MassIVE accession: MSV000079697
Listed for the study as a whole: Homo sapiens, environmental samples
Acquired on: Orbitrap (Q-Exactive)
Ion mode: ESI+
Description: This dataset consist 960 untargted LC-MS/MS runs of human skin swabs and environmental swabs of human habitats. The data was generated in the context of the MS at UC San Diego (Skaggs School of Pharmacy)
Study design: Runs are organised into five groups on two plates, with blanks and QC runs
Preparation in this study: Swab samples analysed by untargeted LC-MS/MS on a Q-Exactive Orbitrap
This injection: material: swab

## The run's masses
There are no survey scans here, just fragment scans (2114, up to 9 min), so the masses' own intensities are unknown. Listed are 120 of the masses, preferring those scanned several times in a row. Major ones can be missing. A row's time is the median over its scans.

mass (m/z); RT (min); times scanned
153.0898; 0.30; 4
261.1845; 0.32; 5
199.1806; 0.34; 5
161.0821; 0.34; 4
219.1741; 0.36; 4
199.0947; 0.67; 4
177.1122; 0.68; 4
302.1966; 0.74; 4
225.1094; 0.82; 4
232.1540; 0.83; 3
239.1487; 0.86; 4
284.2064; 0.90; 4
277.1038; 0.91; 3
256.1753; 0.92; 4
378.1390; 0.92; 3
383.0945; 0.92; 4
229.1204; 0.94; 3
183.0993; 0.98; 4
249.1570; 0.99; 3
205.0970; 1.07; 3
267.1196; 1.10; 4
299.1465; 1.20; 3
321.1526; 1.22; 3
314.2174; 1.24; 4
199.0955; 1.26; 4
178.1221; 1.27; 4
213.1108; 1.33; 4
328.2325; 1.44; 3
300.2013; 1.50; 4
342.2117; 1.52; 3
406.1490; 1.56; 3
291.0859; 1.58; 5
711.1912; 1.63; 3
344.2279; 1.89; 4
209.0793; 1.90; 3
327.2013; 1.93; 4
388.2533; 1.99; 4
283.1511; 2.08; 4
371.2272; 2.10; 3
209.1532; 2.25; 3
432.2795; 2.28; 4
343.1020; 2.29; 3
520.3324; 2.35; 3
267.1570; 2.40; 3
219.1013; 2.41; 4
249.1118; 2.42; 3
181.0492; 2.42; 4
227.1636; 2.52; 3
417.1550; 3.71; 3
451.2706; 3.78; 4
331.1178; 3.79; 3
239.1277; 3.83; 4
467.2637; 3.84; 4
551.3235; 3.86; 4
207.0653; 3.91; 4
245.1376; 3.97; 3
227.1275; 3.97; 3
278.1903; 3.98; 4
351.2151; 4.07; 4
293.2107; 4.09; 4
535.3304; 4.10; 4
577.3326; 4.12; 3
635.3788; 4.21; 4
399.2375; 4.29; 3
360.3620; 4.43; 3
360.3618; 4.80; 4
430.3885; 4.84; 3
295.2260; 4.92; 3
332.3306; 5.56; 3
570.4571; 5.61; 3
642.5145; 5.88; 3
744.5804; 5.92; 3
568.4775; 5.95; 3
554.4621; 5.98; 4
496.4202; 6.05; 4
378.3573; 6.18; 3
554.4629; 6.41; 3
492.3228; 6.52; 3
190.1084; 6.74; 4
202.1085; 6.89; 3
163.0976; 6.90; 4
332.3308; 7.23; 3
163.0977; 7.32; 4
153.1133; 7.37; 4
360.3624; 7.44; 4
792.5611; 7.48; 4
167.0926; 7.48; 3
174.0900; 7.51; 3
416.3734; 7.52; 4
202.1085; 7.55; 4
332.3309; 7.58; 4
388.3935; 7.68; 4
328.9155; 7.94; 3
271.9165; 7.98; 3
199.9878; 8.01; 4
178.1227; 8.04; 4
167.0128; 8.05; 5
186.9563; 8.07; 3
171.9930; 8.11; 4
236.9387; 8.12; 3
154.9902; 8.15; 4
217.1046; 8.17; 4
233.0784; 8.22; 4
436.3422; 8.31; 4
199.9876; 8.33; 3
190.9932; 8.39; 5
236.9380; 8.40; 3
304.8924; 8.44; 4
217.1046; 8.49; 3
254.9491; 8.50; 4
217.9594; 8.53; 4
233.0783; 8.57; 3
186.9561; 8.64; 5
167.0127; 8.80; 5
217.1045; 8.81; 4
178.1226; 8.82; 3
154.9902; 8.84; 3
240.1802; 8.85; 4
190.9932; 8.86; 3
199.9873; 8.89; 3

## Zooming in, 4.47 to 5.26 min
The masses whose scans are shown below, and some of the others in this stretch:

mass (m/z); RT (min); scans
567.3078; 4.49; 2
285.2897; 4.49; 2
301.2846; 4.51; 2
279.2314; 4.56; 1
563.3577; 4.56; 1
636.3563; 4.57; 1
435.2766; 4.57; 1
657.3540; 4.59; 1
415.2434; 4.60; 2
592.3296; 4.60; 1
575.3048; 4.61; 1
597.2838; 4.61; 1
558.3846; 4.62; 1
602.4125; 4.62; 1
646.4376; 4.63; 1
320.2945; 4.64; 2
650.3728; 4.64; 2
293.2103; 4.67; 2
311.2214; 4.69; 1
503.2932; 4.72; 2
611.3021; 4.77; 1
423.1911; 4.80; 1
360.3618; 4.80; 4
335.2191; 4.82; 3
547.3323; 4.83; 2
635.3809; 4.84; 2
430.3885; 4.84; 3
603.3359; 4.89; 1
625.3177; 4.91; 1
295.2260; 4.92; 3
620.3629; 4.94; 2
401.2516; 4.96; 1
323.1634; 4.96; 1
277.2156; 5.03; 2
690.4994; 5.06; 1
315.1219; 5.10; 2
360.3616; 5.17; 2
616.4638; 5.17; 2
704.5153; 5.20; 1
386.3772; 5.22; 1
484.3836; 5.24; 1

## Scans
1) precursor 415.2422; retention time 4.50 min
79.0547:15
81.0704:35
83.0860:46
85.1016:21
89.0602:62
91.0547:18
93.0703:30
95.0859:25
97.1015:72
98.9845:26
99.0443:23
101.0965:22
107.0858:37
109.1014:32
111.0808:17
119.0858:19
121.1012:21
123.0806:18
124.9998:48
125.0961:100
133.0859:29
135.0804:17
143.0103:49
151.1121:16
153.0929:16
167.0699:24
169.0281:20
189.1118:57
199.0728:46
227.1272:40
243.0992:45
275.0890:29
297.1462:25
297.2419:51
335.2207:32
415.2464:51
Small ions: 151.1121 C10H15O+, 135.0804 C9H11O+, 125.0961 C8H13O+, 123.0806 C8H11O+, 121.1012 C9H13+, 119.0858 C9H11+, 111.0808 C7H11O+, 109.1014 C8H13+, 107.0858 C8H11+, 101.0965 C6H13O+, 99.0443 C5H7O2+, 97.1015 C7H13+, 95.0859 C7H11+, 93.0703 C7H9+, 91.0547 C7H7+, 89.0602 C4H9O2+, 85.1016 C6H13+, 83.0860 C6H11+, 81.0704 C6H9+, 79.0547 C6H7+.

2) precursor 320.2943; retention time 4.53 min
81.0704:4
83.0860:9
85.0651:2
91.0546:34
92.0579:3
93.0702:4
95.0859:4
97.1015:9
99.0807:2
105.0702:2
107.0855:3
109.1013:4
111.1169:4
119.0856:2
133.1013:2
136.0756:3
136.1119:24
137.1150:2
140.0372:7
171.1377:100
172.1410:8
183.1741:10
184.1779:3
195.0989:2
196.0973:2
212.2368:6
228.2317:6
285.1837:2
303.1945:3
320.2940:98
Ion formula C21H38NO+; adduct and structure open.

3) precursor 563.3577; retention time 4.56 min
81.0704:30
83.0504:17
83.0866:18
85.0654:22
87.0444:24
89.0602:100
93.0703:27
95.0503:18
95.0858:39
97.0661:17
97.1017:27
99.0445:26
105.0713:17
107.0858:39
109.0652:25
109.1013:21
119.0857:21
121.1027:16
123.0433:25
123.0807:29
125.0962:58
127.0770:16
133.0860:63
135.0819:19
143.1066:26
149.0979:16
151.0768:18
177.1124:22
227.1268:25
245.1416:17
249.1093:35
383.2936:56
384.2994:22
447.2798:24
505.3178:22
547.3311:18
Best ion formula, uncertain: C32H51O8+. This scan alone may not settle the call.
Assigned peaks: m/z 81.0704 C6H9+ | m/z 85.0654 C5H9O+ | m/z 87.0444 C4H7O2+ | m/z 93.0703 C7H9+ | m/z 95.0858 C7H11+ | m/z 97.1017 C7H13+ | m/z 99.0445 C5H7O2+ | m/z 107.0858 C8H11+ | m/z 109.0652 C7H9O+ | m/z 109.1013 C8H13+ | m/z 119.0857 C9H11+ | m/z 123.0433 C7H7O2+ | m/z 123.0807 C8H11O+ | m/z 125.0962 C8H13O+ | m/z 143.1066 C8H15O2+ | m/z 227.1268 C12H19O4+ | m/z 383.2936 C26H39O2+ | m/z 505.3178 C29H45O7+ loss of C3H6O

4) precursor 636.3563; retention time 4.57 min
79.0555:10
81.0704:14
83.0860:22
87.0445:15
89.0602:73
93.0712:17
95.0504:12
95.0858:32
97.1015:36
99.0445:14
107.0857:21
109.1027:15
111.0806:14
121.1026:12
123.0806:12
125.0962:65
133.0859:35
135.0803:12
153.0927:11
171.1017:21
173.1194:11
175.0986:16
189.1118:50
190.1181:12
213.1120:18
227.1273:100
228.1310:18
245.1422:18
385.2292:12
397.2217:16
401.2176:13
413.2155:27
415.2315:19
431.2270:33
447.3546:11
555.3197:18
Best ion formula, uncertain: C30H54NO13+.
Assigned peaks: m/z 81.0704 C6H9+ | m/z 83.0860 C6H11+ | m/z 87.0445 C4H7O2+ | m/z 89.0602 C4H9O2+ | m/z 95.0858 C7H11+ | m/z 97.1015 C7H13+ | m/z 99.0445 C5H7O2+ | m/z 107.0857 C8H11+ | m/z 111.0806 C7H11O+ | m/z 123.0806 C8H11O+ | m/z 125.0962 C8H13O+ | m/z 135.0803 C9H11O+ | m/z 171.1017 C9H15O3+ | m/z 173.1194 C12H15N+• | m/z 175.0986 C11H13NO+• | m/z 189.1118 C9H17O4+ | m/z 213.1120 C11H17O4+ | m/z 227.1273 C12H19O4+ | m/z 245.1422 C15H19NO2+• | m/z 397.2217 C21H33O7+ | m/z 401.2176 C20H33O8+ | m/z 413.2155 C21H33O8+ | m/z 415.2315 C21H35O8+ | m/z 431.2270 C21H35O9+

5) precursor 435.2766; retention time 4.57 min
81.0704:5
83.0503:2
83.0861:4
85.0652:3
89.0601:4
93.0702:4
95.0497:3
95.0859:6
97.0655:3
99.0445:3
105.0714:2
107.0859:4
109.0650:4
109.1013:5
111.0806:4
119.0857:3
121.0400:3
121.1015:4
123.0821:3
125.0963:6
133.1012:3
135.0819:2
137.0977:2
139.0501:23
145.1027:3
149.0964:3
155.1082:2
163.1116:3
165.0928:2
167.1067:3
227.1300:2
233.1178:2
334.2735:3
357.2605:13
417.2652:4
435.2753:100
Best ion formula, uncertain: C21H40NO8+. The selected precursor is its M+1 isotope peak.

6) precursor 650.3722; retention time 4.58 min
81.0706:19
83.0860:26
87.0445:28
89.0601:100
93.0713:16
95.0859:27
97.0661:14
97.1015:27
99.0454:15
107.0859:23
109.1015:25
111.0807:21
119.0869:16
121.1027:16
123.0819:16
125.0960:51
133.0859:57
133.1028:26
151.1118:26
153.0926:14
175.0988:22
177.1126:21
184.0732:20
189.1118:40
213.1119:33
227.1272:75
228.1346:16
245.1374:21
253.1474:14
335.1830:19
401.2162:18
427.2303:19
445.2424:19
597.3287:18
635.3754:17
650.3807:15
Best ion formula, uncertain: C31H56NO13+. This scan alone may not settle the call.
Assigned peaks: m/z 81.0706 C6H9+ | m/z 83.0860 C6H11+ | m/z 87.0445 C4H7O2+ | m/z 89.0601 C4H9O2+ | m/z 95.0859 C7H11+ | m/z 97.1015 C7H13+ | m/z 107.0859 C8H11+ | m/z 109.1015 C8H13+ | m/z 111.0807 C7H11O+ | m/z 125.0960 C8H13O+ | m/z 151.1118 C10H15O+ | m/z 175.0988 C11H13NO+• | m/z 177.1126 C8H17O4+ | m/z 189.1118 C9H17O4+ | m/z 213.1119 C11H17O4+ | m/z 227.1272 C12H19O4+ | m/z 245.1374 C12H21O5+ | m/z 401.2162 C20H33O8+ | m/z 445.2424 C22H37O9+ | m/z 597.3287 C31H49O11+ loss of 2 H2O + NH3 | m/z 650.3807 precursor

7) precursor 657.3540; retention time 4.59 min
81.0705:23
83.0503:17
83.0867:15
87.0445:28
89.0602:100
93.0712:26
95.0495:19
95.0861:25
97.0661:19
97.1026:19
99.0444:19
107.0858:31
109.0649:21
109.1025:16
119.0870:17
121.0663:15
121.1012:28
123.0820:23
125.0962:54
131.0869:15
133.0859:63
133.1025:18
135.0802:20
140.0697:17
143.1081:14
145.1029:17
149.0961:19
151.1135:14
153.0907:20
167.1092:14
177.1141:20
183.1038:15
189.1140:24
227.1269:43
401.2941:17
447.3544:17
Small ions: 149.0961 C10H13O+, 125.0962 C8H13O+, 121.1012 C9H13+, 109.0649 C7H9O+, 107.0858 C8H11+, 99.0444 C5H7O2+, 95.0861 C7H11+, 95.0495 C6H7O+, 89.0602 C4H9O2+, 87.0445 C4H7O2+, 81.0705 C6H9+.

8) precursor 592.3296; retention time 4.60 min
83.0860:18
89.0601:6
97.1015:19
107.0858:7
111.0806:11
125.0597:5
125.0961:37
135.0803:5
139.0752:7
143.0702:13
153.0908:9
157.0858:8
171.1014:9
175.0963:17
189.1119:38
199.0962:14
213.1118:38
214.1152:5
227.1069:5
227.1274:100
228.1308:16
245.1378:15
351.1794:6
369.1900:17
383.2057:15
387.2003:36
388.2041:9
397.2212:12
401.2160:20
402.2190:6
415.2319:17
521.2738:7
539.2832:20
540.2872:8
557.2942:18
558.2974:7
Best ion formula, uncertain: C28H50NO12+.
Assigned peaks: m/z 83.0860 C6H11+ | m/z 89.0601 C4H9O2+ | m/z 97.1015 C7H13+ | m/z 107.0858 C8H11+ | m/z 111.0806 C7H11O+ | m/z 125.0597 C7H9O2+ | m/z 125.0961 C8H13O+ | m/z 135.0803 C9H11O+ | m/z 139.0752 C8H11O2+ | m/z 143.0702 C7H11O3+ | m/z 153.0908 C9H13O2+ | m/z 157.0858 C8H13O3+ | m/z 171.1014 C9H15O3+ | m/z 175.0963 C8H15O4+ | m/z 189.1119 C9H17O4+ | m/z 199.0962 C10H15O4+ | m/z 213.1118 C11H17O4+ | m/z 227.1069 C15H15O2+ | m/z 227.1274 C12H19O4+ | m/z 245.1378 C12H21O5+ | m/z 369.1900 C19H29O7+ | m/z 383.2057 C20H31O7+ | m/z 387.2003 C19H31O8+ | m/z 397.2212 C21H33O7+ | m/z 401.2160 C20H33O8+ | m/z 415.2319 C21H35O8+ | m/z 521.2738 C28H41O9+ | m/z 539.2832 C28H43O10+ loss of 2 H2O + NH3 | m/z 557.2942 C28H45O11+ loss of H2O + NH3

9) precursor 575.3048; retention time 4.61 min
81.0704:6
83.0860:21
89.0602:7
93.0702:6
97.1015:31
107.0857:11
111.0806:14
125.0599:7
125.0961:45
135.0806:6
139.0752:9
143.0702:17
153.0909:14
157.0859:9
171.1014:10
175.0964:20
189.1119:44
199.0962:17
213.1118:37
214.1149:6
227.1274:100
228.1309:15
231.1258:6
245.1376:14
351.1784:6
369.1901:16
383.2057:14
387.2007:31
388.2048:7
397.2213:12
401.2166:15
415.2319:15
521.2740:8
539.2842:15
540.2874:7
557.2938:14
Best ion formula, uncertain: C28H47O12+.
Assigned peaks: m/z 81.0704 C6H9+ | m/z 83.0860 C6H11+ | m/z 89.0602 C4H9O2+ | m/z 93.0702 C7H9+ | m/z 97.1015 C7H13+ | m/z 107.0857 C8H11+ | m/z 111.0806 C7H11O+ | m/z 125.0599 C7H9O2+ | m/z 125.0961 C8H13O+ | m/z 135.0806 C9H11O+ | m/z 139.0752 C8H11O2+ | m/z 143.0702 C7H11O3+ | m/z 153.0909 C9H13O2+ | m/z 157.0859 C8H13O3+ | m/z 171.1014 C9H15O3+ | m/z 175.0964 C8H15O4+ | m/z 189.1119 C9H17O4+ | m/z 199.0962 C10H15O4+ | m/z 213.1118 C11H17O4+ | m/z 227.1274 C12H19O4+ | m/z 245.1376 C12H21O5+ | m/z 369.1901 C19H29O7+ | m/z 383.2057 C20H31O7+ | m/z 387.2007 C19H31O8+ | m/z 397.2213 C21H33O7+ | m/z 401.2166 C20H33O8+ | m/z 415.2319 C21H35O8+ | m/z 521.2740 C28H41O9+ loss of 3 H2O | m/z 539.2842 C28H43O10+ loss of 2 H2O | m/z 557.2938 C28H45O11+ loss of H2O

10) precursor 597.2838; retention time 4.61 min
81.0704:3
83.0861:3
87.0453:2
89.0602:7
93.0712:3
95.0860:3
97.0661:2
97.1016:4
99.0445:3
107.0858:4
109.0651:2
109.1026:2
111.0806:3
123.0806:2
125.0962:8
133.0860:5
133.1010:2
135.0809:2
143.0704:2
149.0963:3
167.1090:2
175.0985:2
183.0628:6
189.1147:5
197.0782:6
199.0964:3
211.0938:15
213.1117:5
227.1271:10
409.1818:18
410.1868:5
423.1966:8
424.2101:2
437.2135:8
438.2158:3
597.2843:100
Small ions: 149.0963 C10H13O+, 143.0704 C7H11O3+, 135.0809 C9H11O+, 125.0962 C8H13O+, 123.0806 C8H11O+, 111.0806 C7H11O+, 109.0651 C7H9O+, 107.0858 C8H11+, 99.0445 C5H7O2+, 97.1016 C7H13+, 95.0860 C7H11+, 89.0602 C4H9O2+, 83.0861 C6H11+, 81.0704 C6H9+.

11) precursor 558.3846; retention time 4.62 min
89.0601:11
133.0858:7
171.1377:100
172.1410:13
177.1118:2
[M+NH4]+ of C26H52O11, probably CCCCCCCC(=O)OCCOCCOCCOCCOCCOCCOCCOCCOCCO. Likely class: Fatty Acyls.
Chance of each structure for C26H52O11 [M+NH4]+: CCCCCCCC(=O)OCCOCCOCCOCCOCCOCCOCCOCCOCCO (0.74) | CCCCC(CC)C(=O)OCCOCCOCCOCCOCCOCCOCCOCCOCCO (0.05) | something else (0.21)
Assigned peaks: m/z 89.0601 C4H9O2+ from *CCOCCO | m/z 171.1377 C10H19O2+ from *CCOC(=O)CCCCCCC

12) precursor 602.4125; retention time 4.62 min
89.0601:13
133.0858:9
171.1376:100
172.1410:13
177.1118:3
Ion C28H60NO12+, likely [M+NH4]+ of C28H56O12; structure open. This scan alone may not settle the call.
Chance of each structure for C28H56O12 [M+NH4]+: CCCCCCCC(=O)OCCOCCOCCOCCOCCOCCOCCOCCOCCOCCO (0.47) | CCCCC(CC)C(=O)OCCOCCOCCOCCOCCOCCOCCOCCOCCOCCO (0.15) | something else (0.38)
Assigned peaks: m/z 89.0601 C4H9O2+ | m/z 171.1376 C10H19O2+

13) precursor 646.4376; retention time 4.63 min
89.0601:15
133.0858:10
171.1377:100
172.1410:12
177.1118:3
[M+NH4]+ of C30H60O13, probably CCCCCCCC(=O)OCCOCCOCCOCCOCCOCCOCCOCCOCCOCCOCCO. Likely class: Fatty Acyls.
Chance of each structure for C30H60O13 [M+NH4]+: CCCCCCCC(=O)OCCOCCOCCOCCOCCOCCOCCOCCOCCOCCOCCO (0.73) | CCCCC(CC)C(=O)OCCOCCOCCOCCOCCOCCOCCOCCOCCOCCOCCO (0.07) | something else (0.20)
Assigned peaks: m/z 89.0601 C4H9O2+ from *CCOCCO | m/z 171.1377 C10H19O2+ from *CCOC(=O)CCCCCCC

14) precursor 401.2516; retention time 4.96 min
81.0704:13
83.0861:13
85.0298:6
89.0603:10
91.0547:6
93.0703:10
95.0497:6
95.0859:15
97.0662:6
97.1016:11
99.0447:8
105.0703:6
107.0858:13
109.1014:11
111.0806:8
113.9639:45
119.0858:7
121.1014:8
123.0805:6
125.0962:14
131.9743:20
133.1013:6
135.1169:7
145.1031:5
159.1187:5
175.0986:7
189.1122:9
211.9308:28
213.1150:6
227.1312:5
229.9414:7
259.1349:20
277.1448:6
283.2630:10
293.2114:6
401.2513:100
Small ions: 135.1169 C10H15+, 125.0962 C8H13O+, 123.0805 C8H11O+, 121.1014 C9H13+, 119.0858 C9H11+, 111.0806 C7H11O+, 109.1014 C8H13+, 107.0858 C8H11+, 105.0703 C8H9+, 99.0447 C5H7O2+, 97.1016 C7H13+, 95.0859 C7H11+, 95.0497 C6H7O+, 93.0703 C7H9+, 91.0547 C7H7+, 89.0603 C4H9O2+, 83.0861 C6H11+, 81.0704 C6H9+.

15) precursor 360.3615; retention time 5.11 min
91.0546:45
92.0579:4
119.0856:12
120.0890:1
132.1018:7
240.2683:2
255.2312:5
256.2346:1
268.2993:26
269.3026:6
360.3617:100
Cetalkonium, CCCCCCCCCCCCCCCC[N+](C)(C)Cc1ccccc1 or a close isomer (C25H46N, [M]+). Likely class: Benzene and substituted derivatives.
Chance of each structure for C25H46N [M]+: Cetalkonium, CCCCCCCCCCCCCCCC[N+](C)(C)Cc1ccccc1 (0.46) | something else (0.54)
Assigned peaks: m/z 91.0546 C7H7+ | m/z 119.0856 C9H11+ | m/z 268.2993 C18H38N+ loss of C7H8 | m/z 360.3617 precursor

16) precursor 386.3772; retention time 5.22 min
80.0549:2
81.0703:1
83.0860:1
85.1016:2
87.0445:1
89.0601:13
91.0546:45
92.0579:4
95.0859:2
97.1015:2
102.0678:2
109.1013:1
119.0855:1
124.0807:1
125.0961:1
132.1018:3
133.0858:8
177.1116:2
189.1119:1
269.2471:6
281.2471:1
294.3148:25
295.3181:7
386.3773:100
Ion formula C27H48N+; adduct and structure open. Likely class: Benzene and substituted derivatives.
Chance of each structure: benzyl-dimethyl-[(Z)-octadec-9-enyl]azanium, CCCCCCCCC=CCCCCCCCC[N+](C)(C)Cc1ccccc1 as [M]+ (0.27) | N-benzylicos-11-en-1-amine, CCCCCCCCC=CCCCCCCCCCCNCc1ccccc1 as [M+H]+ (0.05) | something else (0.68)
Assigned peaks: m/z 85.1016 C6H13+ | m/z 91.0546 C7H7+ | m/z 294.3148 C20H40N+ loss of C7H8 | m/z 386.3773 precursor

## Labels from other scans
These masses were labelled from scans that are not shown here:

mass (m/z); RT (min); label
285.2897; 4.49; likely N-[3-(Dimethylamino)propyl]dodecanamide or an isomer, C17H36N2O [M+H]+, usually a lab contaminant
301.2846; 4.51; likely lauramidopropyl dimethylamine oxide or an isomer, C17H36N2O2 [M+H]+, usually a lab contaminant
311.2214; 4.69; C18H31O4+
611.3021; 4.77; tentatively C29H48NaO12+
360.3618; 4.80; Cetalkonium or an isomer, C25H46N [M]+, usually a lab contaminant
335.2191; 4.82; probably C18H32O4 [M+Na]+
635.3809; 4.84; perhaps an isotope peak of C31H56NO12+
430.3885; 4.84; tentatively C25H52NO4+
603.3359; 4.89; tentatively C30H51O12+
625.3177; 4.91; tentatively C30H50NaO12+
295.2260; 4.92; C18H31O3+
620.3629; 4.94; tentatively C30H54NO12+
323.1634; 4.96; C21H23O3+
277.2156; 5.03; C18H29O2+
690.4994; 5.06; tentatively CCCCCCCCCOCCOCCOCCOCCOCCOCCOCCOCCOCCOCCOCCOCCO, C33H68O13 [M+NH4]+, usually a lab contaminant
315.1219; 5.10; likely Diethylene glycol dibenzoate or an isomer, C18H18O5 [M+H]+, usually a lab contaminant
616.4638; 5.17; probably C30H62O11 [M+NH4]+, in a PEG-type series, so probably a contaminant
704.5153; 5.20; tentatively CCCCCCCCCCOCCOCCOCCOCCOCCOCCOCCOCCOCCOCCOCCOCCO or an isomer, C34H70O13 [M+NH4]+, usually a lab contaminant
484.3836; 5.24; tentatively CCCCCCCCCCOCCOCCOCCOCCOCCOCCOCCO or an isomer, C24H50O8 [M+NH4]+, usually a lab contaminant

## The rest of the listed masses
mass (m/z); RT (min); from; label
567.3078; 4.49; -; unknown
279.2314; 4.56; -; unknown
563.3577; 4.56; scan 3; tentatively C32H51O8+
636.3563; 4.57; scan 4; tentatively C30H54NO13+
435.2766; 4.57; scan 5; perhaps an isotope peak of C21H40NO8+
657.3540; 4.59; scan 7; unknown
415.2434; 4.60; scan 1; unknown
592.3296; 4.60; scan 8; tentatively C28H50NO12+
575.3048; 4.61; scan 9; tentatively C28H47O12+
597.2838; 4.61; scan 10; unknown
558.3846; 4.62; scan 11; likely CCCCCCCC(=O)OCCOCCOCCOCCOCCOCCOCCOCCOCCO, C26H52O11 [M+NH4]+, usually a lab contaminant
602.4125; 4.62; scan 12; probably C28H56O12 [M+NH4]+, in a PEG-type series, so probably a contaminant
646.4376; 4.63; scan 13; likely CCCCCCCC(=O)OCCOCCOCCOCCOCCOCCOCCOCCOCCOCCOCCO, C30H60O13 [M+NH4]+, usually a lab contaminant
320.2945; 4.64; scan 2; probably C21H38NO+
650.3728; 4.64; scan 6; tentatively C31H56NO13+
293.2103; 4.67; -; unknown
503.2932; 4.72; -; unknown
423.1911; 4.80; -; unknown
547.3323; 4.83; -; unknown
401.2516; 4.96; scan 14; unknown
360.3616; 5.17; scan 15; Cetalkonium or an isomer, C25H46N [M]+, usually a lab contaminant
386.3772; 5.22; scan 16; C27H48N+